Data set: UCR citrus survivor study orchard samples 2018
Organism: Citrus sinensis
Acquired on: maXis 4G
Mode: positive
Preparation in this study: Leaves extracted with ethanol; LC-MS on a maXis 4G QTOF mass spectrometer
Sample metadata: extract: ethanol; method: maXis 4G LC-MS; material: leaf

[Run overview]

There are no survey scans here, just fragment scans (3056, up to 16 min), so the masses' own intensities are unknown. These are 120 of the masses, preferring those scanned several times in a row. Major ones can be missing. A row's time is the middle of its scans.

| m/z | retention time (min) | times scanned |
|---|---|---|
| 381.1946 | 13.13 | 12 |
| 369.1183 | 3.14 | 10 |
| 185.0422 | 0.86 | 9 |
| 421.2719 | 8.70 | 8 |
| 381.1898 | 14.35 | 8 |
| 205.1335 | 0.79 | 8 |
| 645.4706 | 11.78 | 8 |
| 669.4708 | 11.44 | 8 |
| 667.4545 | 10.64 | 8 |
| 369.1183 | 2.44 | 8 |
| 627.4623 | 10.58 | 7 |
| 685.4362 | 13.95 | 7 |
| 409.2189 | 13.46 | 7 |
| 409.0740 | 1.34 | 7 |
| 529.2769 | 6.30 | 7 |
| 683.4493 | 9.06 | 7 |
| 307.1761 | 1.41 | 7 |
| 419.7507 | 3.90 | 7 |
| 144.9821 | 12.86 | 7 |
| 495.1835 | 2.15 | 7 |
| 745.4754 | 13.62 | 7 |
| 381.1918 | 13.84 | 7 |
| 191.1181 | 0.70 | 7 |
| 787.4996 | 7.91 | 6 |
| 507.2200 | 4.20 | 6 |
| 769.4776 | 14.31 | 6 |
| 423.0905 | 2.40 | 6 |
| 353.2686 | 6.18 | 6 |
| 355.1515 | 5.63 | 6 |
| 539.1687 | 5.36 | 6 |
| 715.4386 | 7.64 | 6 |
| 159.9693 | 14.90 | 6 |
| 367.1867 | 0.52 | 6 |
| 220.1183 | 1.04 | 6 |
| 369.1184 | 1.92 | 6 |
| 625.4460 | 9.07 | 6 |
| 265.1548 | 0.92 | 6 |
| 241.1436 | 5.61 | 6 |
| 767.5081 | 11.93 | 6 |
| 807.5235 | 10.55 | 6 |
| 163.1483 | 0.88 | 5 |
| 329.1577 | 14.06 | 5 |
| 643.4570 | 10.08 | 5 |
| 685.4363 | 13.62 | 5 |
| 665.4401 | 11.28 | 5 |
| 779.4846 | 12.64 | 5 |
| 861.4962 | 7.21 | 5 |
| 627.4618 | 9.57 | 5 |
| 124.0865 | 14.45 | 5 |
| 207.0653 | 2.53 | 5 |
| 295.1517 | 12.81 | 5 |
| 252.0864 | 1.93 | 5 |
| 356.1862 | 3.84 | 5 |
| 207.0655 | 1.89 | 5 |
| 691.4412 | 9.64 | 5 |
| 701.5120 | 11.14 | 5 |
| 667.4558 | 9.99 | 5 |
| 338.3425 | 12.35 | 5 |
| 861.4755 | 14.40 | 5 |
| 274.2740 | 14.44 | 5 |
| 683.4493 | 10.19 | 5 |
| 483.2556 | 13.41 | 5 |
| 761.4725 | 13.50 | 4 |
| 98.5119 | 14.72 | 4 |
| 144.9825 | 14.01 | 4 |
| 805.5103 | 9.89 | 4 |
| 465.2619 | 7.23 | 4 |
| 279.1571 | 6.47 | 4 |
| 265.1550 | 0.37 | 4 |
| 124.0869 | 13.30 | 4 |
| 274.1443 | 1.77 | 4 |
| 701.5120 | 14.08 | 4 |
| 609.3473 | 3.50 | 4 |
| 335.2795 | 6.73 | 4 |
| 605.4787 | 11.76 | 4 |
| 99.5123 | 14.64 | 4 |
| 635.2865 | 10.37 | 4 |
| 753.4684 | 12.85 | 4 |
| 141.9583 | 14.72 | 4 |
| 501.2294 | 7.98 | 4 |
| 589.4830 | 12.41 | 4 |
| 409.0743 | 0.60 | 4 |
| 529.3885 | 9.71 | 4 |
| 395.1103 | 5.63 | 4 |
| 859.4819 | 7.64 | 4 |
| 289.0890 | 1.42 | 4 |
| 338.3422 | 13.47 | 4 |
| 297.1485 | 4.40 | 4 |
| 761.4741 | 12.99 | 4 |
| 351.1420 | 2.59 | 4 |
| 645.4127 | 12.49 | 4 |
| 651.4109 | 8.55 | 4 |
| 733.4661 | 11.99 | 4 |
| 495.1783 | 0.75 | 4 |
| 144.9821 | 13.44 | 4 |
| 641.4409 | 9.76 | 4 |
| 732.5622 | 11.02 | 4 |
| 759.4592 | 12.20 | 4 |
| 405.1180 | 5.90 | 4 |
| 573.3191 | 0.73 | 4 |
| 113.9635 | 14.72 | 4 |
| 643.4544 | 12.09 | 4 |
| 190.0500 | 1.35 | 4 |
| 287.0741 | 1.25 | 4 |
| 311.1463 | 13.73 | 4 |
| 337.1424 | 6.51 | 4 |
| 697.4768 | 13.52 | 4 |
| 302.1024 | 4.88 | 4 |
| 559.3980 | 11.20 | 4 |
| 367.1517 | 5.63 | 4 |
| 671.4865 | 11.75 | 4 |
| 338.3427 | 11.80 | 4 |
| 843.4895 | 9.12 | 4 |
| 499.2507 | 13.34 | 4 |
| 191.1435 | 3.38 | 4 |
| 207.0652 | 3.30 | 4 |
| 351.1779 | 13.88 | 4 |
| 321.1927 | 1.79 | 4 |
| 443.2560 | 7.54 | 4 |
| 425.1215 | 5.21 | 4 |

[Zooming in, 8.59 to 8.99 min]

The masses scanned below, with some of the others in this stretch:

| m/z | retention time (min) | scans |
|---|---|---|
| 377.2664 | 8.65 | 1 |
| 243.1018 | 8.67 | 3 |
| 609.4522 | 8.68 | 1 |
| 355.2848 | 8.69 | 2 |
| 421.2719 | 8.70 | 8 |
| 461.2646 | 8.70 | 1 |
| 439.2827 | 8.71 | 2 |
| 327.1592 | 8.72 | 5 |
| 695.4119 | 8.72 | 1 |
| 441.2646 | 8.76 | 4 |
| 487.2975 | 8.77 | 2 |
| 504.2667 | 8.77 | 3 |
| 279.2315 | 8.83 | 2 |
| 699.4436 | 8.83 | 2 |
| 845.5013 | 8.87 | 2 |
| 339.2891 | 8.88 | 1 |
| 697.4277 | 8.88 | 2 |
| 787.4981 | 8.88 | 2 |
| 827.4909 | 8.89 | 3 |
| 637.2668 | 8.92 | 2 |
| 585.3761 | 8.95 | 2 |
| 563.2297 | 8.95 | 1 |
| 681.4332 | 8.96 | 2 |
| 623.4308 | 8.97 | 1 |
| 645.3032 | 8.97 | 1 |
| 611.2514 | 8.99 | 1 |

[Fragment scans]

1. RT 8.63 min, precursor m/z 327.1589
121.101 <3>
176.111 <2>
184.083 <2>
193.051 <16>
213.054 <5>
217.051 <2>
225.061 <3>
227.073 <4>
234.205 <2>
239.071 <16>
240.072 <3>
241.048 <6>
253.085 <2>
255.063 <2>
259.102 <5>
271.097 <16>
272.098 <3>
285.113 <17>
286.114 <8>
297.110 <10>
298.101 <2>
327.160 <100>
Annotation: C20H23O4+; most likely C20H22O4 as [M+H]+. No structure assigned.
Peak formulas, by exact mass: 121.101 C9H13+ | 213.054 C13H9O3+ | 239.071 C15H11O3+ | 241.048 C14H9O4+ | 253.085 C16H13O3+ | 271.097 C16H15O4+ | 285.113 C17H17O4+ | 297.110 C18H17O4+ | 327.160 C20H23O4+ (precursor)
Candidates for C20H22O4 [M+H]+, with the chance of each: Dentatin, C=CC(C)(C)c1c2c(c(OC)c3ccc(=O)oc13)C=CC(C)(C)O2 25% | C=CCc1cc(OC)c(O)c(-c2cc(CC=C)c(O)c(OC)c2)c1 15% | C=CCc1cc(O)c(O)c(-c2cc(CC=C)cc(OC)c2OC)c1 10% | Dehydrodieugenol, C=CCc1cc(OC)c(O)c(-c2cc(CC=C)cc(OC)c2O)c1 7% | C=CCc1cc(O)c(-c2cc(OC)c(CC=C)cc2O)cc1OC 6% | not listed 37%

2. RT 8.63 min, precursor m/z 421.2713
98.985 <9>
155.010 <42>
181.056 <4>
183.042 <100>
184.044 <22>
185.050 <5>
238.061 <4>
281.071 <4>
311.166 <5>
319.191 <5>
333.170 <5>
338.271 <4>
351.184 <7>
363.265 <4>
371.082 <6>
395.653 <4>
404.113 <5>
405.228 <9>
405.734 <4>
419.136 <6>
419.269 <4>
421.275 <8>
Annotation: Ion formula probably C21H42O6P+. A better scan would help confirm this.
Peak formulas, by exact mass: 98.985 H4O4P+ | 155.010 C3H8O5P+ | 183.042 C5H12O5P+ | 421.275 C21H42O6P+ (precursor)
Candidates for C21H41O6P [M+H]+, with the chance of each: CCCCCCCCCCCCCCCC(=O)OC=CCOP(=O)(O)OCC 15% | CCCCCCCC=CCCCCCCCCC1OCC(COP(=O)(O)O)O1 9% | CPA(18:0/0:0), CCCCCCCCCCCCCCCCCC(=O)OCC1COP(=O)(O)O1 8% | CCCCCCCCC=CCCCCCCCC1OCC(COP(=O)(O)O)O1 5% | not listed 63%

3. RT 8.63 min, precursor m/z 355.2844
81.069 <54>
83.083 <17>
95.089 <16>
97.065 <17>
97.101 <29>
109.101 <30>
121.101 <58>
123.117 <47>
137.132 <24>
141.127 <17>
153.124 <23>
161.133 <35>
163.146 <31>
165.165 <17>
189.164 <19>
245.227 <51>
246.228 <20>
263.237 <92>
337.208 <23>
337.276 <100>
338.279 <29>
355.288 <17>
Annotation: C21H38O4, [M+H]+: MG 18:2 or an isomer (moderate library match).
Peak formulas, by exact mass: 81.069 C6H9+ | 97.065 C6H9O+ | 97.101 C7H13+ | 109.101 C8H13+ | 121.101 C9H13+ | 123.117 C9H15+ | 137.132 C10H17+ | 141.127 C9H17O+ | 161.133 C12H17+ | 189.164 C14H21+ | 245.227 C18H29+ | 263.237 C18H31O+ | 337.276 C21H37O3+ | 355.288 C21H39O4+ (precursor)

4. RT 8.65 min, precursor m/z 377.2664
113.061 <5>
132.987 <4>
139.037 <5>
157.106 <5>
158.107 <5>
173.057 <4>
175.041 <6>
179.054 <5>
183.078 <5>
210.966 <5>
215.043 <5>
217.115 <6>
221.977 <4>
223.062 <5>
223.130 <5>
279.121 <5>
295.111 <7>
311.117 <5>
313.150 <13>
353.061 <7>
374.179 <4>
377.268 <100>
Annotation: Appears at about the same time as scan 3, and the two masses fit one molecule, C21H38O4, as [M+H]+ there and [M+Na]+ here. That would make the ion C21H38NaO4+.

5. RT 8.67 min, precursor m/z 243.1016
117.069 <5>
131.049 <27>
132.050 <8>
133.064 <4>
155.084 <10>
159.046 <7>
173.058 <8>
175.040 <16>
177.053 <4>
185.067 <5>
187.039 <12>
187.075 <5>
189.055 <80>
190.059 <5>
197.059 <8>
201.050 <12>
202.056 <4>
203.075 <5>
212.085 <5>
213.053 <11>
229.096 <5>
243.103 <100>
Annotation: The ion is C15H15O3+. A better scan would help confirm this.
Peak formulas, by exact mass: 131.049 C9H7O+ | 133.064 C9H9O+ | 187.039 C11H7O3+ | 187.075 C12H11O2+ | 189.055 C11H9O3+ | 197.059 C13H9O2+ | 243.103 C15H15O3+ (precursor)
Candidates, with the chance of each: Auraptenol, C=C(C)C(O)Cc1c(OC)ccc2ccc(=O)oc12 as [M+H-H2O]+ 28% | Meranzin, COc1ccc2ccc(=O)oc2c1CC(O)C(C)(C)O as [M+H-2H2O]+ 4% | not listed 68%

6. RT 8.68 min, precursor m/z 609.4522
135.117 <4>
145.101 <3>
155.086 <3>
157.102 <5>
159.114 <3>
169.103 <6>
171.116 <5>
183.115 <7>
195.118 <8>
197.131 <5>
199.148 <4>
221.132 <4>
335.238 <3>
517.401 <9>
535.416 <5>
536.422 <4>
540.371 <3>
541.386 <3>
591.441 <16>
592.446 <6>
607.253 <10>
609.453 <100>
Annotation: Ion formula probably C39H61O5+.

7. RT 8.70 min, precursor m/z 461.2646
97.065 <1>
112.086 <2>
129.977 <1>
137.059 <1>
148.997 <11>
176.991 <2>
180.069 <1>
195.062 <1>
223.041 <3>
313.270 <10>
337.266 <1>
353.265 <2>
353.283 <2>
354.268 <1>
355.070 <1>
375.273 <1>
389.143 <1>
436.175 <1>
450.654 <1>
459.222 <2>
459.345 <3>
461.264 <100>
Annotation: Ion formula probably C21H43NaO7P+.

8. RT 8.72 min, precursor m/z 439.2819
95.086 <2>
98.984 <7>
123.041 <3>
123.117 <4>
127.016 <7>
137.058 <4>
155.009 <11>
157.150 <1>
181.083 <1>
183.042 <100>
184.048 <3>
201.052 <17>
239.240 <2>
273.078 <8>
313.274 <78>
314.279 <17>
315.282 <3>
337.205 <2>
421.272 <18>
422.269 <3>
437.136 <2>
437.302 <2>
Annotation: [M+H]+ of C21H43O7P; a weak lead is CCCCCCCCCCCCCCCC(=O)OCC(O)COP(=O)(O)OCC or something close to it.
Peak formulas, by exact mass: 98.984 H4O4P+ | 123.117 C9H15+ | 127.016 C2H8O4P+ | 183.042 C5H12O5P+ | 201.052 C5H14O6P+ | 313.274 C19H37O3+ | 421.272 C21H42O6P+

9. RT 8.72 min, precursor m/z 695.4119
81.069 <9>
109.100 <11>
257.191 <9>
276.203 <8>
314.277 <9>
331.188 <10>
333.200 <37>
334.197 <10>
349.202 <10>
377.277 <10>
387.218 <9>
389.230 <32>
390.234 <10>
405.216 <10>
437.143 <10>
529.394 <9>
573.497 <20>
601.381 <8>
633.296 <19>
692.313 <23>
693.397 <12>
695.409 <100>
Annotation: Low-mass fragments fit 109.100 C8H13+, 81.069 C6H9+.

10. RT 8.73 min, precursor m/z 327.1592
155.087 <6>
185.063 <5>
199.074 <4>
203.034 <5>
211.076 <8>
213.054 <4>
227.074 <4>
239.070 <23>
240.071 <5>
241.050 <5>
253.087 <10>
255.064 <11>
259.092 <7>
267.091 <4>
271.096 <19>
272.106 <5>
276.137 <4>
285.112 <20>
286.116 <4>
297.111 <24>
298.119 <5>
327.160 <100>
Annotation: C20H23O4+; most likely C20H22O4 as [M+H]+. No structure assigned.
Peak formulas, by exact mass: 203.034 C11H7O4+ | 211.076 C14H11O2+ | 213.054 C13H9O3+ | 239.070 C15H11O3+ | 241.050 C14H9O4+ | 253.087 C16H13O3+ | 255.064 C15H11O4+ | 271.096 C16H15O4+ | 285.112 C17H17O4+ | 297.111 C18H17O4+ | 298.119 C18H18O4+• | 327.160 C20H23O4+ (precursor)
Candidates for C20H22O4 [M+H]+, with the chance of each: Dentatin, C=CC(C)(C)c1c2c(c(OC)c3ccc(=O)oc13)C=CC(C)(C)O2 29% | C=CC(C)(C)c1c(OC)c2c(c3ccc(=O)oc13)OC(C)(C)C=C2 17% | not listed 54%

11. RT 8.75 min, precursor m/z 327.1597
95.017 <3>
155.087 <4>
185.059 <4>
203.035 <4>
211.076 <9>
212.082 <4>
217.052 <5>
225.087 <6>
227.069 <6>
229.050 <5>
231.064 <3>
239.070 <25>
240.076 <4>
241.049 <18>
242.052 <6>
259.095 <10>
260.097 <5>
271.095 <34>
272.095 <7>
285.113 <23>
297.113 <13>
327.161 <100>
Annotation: C20H23O4+; most likely C20H22O4 as [M+H]+. No structure assigned.
Peak formulas, by exact mass: 185.059 C12H9O2+ | 211.076 C14H11O2+ | 229.050 C13H9O4+ | 231.064 C13H11O4+ | 239.070 C15H11O3+ | 241.049 C14H9O4+ | 259.095 C15H15O4+ | 271.095 C16H15O4+ | 285.113 C17H17O4+ | 297.113 C18H17O4+ | 327.161 C20H23O4+ (precursor)
Candidates for C20H22O4 [M+H]+, with the chance of each: Dentatin, C=CC(C)(C)c1c2c(c(OC)c3ccc(=O)oc13)C=CC(C)(C)O2 29% | C=CC(C)(C)c1c(OC)c2c(c3ccc(=O)oc13)OC(C)(C)C=C2 17% | not listed 54%

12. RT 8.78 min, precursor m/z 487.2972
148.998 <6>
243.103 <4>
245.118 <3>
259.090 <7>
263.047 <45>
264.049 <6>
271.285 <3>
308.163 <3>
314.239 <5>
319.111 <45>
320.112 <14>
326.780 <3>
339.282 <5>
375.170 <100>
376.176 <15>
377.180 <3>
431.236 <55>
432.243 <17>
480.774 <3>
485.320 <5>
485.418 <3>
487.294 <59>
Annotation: Tentatively CC(C)(C)c1cc2c(c(C(C)(C)C)c1)OP(=O)(O)Oc1c(cc(C(C)(C)C)cc1C(C)(C)C)C2 (C29H43O4P, [M+H]+).
Peak formulas, by exact mass: 263.047 C13H12O4P+ | 319.111 C17H20O4P+ | 375.170 C21H28O4P+ | 431.236 C25H36O4P+ | 432.243 C25H37O4P+• | 487.294 C29H44O4P+ (precursor)
Candidates for C29H43O4P [M+H]+, with the chance of each: CC(C)(C)c1cc2c(c(C(C)(C)C)c1)OP(=O)(O)Oc1c(cc(C(C)(C)C)cc1C(C)(C)C)C2 54% | COP1(=O)Oc2c(cc(C(C)(C)C)cc2C(C)(C)C)-c2cc(C(C)(C)C)cc(C(C)(C)C)c2O1 3% | CC(C)(C)c1cc(C(C)(C)C)c2cc1Cc1cc(c(C(C)(C)C)cc1C(C)(C)C)OP(=O)(O)O2 3% | not listed 40%

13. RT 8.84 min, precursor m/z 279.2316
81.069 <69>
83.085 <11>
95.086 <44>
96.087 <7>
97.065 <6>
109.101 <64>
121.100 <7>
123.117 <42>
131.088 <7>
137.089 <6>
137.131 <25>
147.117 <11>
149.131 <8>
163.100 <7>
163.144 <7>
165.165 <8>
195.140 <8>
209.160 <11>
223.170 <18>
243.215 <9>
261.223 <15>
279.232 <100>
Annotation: Likely the lipid FA 18:3 (C18H30O2, [M+H]+).
Peak formulas, by exact mass: 81.069 C6H9+ | 83.085 C6H11+ | 95.086 C7H11+ | 97.065 C6H9O+ | 109.101 C8H13+ | 123.117 C9H15+ | 147.117 C11H15+ | 223.170 C14H23O2+ | 279.232 C18H31O2+ (precursor)

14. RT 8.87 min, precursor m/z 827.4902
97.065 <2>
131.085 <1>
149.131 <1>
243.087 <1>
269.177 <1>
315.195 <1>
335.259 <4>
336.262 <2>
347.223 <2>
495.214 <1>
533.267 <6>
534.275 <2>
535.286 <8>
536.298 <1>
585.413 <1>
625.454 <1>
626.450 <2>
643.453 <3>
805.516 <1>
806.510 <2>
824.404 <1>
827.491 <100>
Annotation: Ion formula probably C45H72NaO12+.
Peak formulas, by exact mass: 97.065 C6H9O+ | 131.085 C10H11+ | 243.087 C11H15O6+ | 335.259 C21H35O3+ | 347.223 C21H31O4+ | 535.286 C27H44NaO9+ | 625.454 C32H65O11+ | 626.450 C37H63NaO6+• | 827.491 C45H72NaO12+ (precursor)

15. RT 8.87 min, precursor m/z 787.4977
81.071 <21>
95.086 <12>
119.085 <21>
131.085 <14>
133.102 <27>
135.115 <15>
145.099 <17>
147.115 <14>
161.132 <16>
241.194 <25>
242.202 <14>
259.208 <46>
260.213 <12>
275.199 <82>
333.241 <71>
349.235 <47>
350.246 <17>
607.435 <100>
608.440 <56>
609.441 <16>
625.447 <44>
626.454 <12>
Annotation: Precursor loses C6H10O5 to 625.447, C6H12O6 to 607.435. Low-mass fragments fit 161.132 C12H17+, 133.102 C10H13+, 131.085 C10H11+, 119.085 C9H11+.

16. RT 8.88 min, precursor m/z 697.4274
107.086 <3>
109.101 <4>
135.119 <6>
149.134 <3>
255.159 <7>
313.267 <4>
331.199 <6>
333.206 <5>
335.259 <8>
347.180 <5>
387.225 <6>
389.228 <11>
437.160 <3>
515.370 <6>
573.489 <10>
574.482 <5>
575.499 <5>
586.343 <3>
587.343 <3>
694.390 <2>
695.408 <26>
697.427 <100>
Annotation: Ion formula probably C39H62NaO9+. A better scan would help confirm this.

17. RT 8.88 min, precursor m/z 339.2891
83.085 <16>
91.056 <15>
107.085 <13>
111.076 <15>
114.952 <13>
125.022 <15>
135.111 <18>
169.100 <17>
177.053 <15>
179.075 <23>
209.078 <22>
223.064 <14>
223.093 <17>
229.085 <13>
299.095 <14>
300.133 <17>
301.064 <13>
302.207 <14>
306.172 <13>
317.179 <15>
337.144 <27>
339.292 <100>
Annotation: Low-mass fragments fit 107.085 C8H11+, 83.085 C6H11+.

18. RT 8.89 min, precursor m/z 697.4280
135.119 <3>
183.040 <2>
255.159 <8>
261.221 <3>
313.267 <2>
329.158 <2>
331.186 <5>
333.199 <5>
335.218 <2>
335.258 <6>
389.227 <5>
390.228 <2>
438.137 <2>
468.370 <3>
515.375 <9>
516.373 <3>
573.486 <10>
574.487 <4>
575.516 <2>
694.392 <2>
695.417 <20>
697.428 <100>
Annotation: Ion formula probably C39H62NaO9+. A better scan would help confirm this.

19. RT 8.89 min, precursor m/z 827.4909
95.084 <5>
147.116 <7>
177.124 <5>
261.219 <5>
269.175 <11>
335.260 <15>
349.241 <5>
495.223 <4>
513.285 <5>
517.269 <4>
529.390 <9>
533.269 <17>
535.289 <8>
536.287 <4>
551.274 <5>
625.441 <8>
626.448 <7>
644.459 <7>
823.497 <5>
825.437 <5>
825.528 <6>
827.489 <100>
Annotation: Ion formula probably C45H72NaO12+. A better scan would help confirm this.

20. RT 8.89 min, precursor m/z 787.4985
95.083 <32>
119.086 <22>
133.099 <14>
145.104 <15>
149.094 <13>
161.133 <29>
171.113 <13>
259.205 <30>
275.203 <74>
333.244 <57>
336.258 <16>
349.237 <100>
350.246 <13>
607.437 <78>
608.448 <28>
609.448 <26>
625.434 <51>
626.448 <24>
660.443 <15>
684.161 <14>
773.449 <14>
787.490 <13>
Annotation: Precursor loses C6H12O6 to 607.437. Low-mass fragments fit 161.133 C12H17+, 119.086 C9H11+.

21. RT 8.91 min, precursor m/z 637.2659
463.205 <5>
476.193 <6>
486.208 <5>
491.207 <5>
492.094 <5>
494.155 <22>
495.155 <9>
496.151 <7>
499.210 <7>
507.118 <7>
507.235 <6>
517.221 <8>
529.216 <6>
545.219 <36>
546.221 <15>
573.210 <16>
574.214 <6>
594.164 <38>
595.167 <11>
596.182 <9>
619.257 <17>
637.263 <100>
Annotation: Ion formula probably C36H37N4O7+.
Peak formulas, by exact mass: 476.193 C27H28N2O6+• | 486.208 C33H28NO3+ | 491.207 C30H27N4O3+ | 492.094 C28H16N2O7+• | 496.151 C28H22N3O6+ | 507.118 C29H19N2O7+ | 545.219 C33H29N4O4+ | 573.210 C34H29N4O5+ | 619.257 C36H35N4O6+ | 637.263 C36H37N4O7+ (precursor)

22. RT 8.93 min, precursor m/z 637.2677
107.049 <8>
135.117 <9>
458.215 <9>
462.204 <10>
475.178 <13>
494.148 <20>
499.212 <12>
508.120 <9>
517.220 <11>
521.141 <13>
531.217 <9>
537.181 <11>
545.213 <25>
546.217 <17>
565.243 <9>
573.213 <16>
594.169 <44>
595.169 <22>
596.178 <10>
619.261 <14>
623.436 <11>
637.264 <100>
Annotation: Ion formula probably C36H37N4O7+. A better scan would help confirm this.
Peak formulas, by exact mass: 107.049 C7H7O+ | 135.117 C10H15+ | 517.220 C31H33O7+ | 537.181 C35H25N2O4+ | 545.213 C30H31N3O7+• | 546.217 C34H30N2O5+• | 565.243 C33H33N4O5+ | 573.213 C34H29N4O5+ | 637.264 C36H37N4O7+ (precursor)

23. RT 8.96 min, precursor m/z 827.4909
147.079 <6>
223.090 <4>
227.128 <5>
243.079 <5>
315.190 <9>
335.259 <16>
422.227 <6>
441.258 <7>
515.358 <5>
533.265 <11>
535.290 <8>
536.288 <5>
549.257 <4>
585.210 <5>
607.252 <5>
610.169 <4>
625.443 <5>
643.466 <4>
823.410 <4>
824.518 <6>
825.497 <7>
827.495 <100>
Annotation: Ion formula probably C45H72NaO12+. A better scan would help confirm this.

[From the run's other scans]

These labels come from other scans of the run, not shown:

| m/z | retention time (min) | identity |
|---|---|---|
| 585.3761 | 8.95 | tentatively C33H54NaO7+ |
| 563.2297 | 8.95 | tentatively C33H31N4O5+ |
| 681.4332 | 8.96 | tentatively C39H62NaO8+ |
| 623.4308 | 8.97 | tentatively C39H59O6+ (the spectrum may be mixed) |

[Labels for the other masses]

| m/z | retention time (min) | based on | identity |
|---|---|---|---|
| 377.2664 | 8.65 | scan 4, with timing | probably [M+Na]+ of the molecule that gives 355.2848 (tentatively MG 18:2 or an isomer) |
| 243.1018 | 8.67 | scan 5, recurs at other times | probably C15H15O3+ (perhaps background, or a peak's tail) |
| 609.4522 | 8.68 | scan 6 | tentatively C39H61O5+ |
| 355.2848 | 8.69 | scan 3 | tentatively MG 18:2 or an isomer, C21H38O4 [M+H]+ |
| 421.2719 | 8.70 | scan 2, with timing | probably [M+H-H2O]+ of the molecule that gives 439.2827 (tentatively CCCCCCCCCCCCCCCC(=O)OCC(O)COP(=O)(O)OCC or an isomer) |
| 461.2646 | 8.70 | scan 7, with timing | probably [M+Na]+ of the molecule that gives 439.2827 (tentatively CCCCCCCCCCCCCCCC(=O)OCC(O)COP(=O)(O)OCC or an isomer) |
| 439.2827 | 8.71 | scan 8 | tentatively CCCCCCCCCCCCCCCC(=O)OCC(O)COP(=O)(O)OCC or an isomer, C21H43O7P [M+H]+ |
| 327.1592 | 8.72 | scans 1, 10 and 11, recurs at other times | probably C20H22O4 [M+H]+ (perhaps background, or a peak's tail) |
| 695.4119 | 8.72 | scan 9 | not assigned |
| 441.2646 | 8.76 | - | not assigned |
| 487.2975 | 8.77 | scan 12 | tentatively CC(C)(C)c1cc2c(c(C(C)(C)C)c1)OP(=O)(O)Oc1c(cc(C(C)(C)C)cc1C(C)(C)C)C2, C29H43O4P [M+H]+, usually a lab contaminant |
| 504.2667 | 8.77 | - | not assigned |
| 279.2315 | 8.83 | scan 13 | likely FA 18:3, C18H30O2 [M+H]+ |
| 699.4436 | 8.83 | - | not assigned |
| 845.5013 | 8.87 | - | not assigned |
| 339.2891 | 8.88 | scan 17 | not assigned |
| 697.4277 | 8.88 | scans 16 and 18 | tentatively C39H62NaO9+ |
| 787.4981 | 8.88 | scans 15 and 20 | not assigned |
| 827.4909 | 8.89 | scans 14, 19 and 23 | tentatively C45H72NaO12+ |
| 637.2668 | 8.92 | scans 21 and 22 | tentatively C36H37N4O7+ |
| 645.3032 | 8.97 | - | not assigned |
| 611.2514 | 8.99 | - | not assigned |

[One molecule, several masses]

- At 8.69 min, 2 masses probably come from one molecule, tentatively MG 18:2 or an isomer (C21H38O4): 355.2848 [M+H]+ and 377.2664 [M+Na]+.
- At 8.71 min, 3 masses probably come from one molecule, tentatively CCCCCCCCCCCCCCCC(=O)OCC(O)COP(=O)(O)OCC or an isomer (C21H43O7P): 439.2827 [M+H]+, 461.2646 [M+Na]+ and 421.2719 [M+H-H2O]+.